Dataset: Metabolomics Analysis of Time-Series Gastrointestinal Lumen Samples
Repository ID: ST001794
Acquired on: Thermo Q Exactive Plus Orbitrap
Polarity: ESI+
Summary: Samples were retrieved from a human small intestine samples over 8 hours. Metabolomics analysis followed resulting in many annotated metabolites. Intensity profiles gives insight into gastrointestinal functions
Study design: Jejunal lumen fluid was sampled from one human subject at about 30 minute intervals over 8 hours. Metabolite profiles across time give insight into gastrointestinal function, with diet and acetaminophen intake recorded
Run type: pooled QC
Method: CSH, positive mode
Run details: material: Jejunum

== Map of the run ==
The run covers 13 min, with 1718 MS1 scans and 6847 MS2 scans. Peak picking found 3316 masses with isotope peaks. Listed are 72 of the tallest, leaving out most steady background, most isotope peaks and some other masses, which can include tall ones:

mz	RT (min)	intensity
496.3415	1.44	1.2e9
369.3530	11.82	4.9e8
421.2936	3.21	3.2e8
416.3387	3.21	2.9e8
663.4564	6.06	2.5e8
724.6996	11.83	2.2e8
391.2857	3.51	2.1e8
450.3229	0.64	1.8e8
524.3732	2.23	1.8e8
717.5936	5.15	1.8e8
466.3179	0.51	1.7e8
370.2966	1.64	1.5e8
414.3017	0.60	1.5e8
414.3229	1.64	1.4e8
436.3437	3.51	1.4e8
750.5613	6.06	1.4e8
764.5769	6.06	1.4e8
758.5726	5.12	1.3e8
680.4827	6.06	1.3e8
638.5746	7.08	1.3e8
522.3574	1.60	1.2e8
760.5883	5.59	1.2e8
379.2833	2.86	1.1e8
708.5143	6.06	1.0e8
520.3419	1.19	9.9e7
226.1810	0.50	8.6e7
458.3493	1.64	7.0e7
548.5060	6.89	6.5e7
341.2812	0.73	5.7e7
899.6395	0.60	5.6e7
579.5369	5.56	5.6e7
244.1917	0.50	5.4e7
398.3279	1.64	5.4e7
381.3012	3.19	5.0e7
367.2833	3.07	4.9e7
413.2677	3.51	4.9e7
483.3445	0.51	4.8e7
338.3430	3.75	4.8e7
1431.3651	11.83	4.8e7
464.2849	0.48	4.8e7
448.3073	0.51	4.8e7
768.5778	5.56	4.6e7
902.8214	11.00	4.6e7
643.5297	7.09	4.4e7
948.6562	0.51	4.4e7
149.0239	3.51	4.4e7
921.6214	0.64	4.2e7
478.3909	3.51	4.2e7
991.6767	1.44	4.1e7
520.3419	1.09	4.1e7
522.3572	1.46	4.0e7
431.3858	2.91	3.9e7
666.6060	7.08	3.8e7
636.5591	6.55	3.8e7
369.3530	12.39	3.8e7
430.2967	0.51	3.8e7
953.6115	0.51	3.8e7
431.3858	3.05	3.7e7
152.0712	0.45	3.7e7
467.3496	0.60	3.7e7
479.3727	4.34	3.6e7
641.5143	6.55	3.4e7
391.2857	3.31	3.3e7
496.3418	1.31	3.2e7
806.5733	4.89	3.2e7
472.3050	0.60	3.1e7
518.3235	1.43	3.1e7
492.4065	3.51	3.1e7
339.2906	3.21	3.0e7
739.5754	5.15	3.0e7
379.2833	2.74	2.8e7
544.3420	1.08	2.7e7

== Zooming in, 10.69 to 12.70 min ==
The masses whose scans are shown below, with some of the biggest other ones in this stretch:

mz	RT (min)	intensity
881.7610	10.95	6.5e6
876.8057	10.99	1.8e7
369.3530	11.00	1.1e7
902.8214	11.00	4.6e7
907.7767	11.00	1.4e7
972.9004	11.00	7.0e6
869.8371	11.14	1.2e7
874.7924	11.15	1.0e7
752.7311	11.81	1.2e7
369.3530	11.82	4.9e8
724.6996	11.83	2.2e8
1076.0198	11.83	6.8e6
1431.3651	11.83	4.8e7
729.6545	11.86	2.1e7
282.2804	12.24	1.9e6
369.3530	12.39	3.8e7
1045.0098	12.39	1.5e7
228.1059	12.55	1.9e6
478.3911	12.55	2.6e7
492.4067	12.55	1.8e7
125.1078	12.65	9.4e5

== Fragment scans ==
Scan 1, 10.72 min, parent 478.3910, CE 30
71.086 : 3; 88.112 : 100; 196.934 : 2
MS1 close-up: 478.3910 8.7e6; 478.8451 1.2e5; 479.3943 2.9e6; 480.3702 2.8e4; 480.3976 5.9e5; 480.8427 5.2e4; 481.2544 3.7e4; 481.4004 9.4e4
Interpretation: The ion is C29H52NO4+. Confidence 0.92.

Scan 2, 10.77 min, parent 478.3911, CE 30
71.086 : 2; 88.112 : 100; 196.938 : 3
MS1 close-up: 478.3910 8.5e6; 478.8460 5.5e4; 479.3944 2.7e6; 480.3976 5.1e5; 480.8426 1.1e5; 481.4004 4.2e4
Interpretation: The ion is C29H52NO4+. Confidence 0.92. Class: Steroids and steroid derivatives.

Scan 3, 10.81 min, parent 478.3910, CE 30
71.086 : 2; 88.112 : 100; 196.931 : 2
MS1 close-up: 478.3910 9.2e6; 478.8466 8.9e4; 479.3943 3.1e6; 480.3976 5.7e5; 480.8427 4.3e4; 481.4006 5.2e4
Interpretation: The ion is C29H52NO4+. Confidence 0.93. Class: Steroids and steroid derivatives.

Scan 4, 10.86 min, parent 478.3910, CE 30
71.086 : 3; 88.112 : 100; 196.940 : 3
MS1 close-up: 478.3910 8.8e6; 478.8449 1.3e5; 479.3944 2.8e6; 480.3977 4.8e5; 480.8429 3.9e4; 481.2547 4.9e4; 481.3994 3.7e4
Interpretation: The ion is C29H52NO4+. Confidence 0.91.

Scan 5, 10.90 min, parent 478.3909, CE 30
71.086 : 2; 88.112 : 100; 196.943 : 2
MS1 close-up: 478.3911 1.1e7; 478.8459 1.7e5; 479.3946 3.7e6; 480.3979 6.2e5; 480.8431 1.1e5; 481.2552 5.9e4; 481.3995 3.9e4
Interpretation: The ion is C29H52NO4+. Confidence 0.91.

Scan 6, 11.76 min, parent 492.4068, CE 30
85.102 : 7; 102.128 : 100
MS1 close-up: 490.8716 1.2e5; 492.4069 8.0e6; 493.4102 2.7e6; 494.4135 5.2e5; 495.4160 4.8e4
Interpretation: Fragment formulas: 102.128 C6H16N+, 85.102 C6H13+. Ion formula probably C30H54NO4+. Confidence 0.69.

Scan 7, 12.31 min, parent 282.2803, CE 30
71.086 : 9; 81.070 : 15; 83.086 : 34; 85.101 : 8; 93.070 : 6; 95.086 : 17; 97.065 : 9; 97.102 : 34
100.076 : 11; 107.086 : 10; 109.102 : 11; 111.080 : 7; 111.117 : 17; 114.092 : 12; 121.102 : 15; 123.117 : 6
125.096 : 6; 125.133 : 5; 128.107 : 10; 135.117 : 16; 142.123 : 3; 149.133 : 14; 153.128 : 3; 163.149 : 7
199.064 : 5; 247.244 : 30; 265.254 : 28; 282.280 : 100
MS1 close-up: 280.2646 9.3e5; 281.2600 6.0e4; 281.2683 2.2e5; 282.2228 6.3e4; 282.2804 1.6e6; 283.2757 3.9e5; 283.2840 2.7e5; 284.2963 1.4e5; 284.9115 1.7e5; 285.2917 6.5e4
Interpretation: Assigned product ions: 265.254 C18H33O+, 247.244 C18H31+, 111.117 C8H15+, 97.102 C7H13+, 95.086 C7H11+, 83.086 C6H11+. FA 18:1 amide, C18H35NO, [M+H]+ (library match).

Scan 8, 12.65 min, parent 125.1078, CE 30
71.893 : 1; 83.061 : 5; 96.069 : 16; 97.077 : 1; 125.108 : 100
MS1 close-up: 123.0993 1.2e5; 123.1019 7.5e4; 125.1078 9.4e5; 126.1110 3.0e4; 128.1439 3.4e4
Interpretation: The ion is C7H13N2+. Confidence 0.99.

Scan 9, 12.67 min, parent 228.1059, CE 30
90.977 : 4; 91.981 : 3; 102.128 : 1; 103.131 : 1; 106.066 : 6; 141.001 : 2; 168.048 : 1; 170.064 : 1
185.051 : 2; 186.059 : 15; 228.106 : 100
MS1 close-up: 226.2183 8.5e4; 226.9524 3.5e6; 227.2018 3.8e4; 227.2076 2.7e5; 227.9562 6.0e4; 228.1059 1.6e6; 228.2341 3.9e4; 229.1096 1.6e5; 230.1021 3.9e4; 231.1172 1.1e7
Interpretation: Peaks explained: 186.059 C8H12NO2S+, 106.066 C7H8N+, 91.981 CH2NO2S+. Level 4: C11H17NO2S | [M+H]+.

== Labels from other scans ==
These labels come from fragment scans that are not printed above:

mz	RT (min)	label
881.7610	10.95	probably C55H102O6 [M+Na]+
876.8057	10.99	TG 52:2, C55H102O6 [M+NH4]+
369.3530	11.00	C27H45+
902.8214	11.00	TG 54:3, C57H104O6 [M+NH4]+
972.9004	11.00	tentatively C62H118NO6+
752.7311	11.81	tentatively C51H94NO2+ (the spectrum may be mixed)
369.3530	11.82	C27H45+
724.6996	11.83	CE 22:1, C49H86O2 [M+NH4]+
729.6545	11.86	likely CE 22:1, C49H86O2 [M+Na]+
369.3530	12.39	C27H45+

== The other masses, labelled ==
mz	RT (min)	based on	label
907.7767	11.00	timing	probably [M+Na]+ of the molecule that gives 902.8214 (TG 54:3)
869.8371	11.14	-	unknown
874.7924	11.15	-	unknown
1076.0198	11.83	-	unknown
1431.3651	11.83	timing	probably [2M+NH4]+ of the molecule that gives 724.6996 (CE 22:1)
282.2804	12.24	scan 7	putatively FA 18:1 amide, C18H35NO [M+H]+, usually a lab contaminant
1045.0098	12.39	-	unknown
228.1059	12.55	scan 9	probably C11H17NO2S [M+H]+
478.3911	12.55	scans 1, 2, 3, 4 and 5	C29H52NO4+
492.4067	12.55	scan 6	tentatively C30H54NO4+
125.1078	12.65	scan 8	C7H13N2+

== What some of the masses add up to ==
- At 11.00 min, 2 masses probably come from one molecule, TG 54:3 (C57H104O6): 902.8214 [M+NH4]+ and 907.7767 [M+Na]+.
- At 11.83 min, 2 masses probably come from one molecule, CE 22:1 (C49H86O2): 724.6996 [M+NH4]+ and 1431.3651 [2M+NH4]+.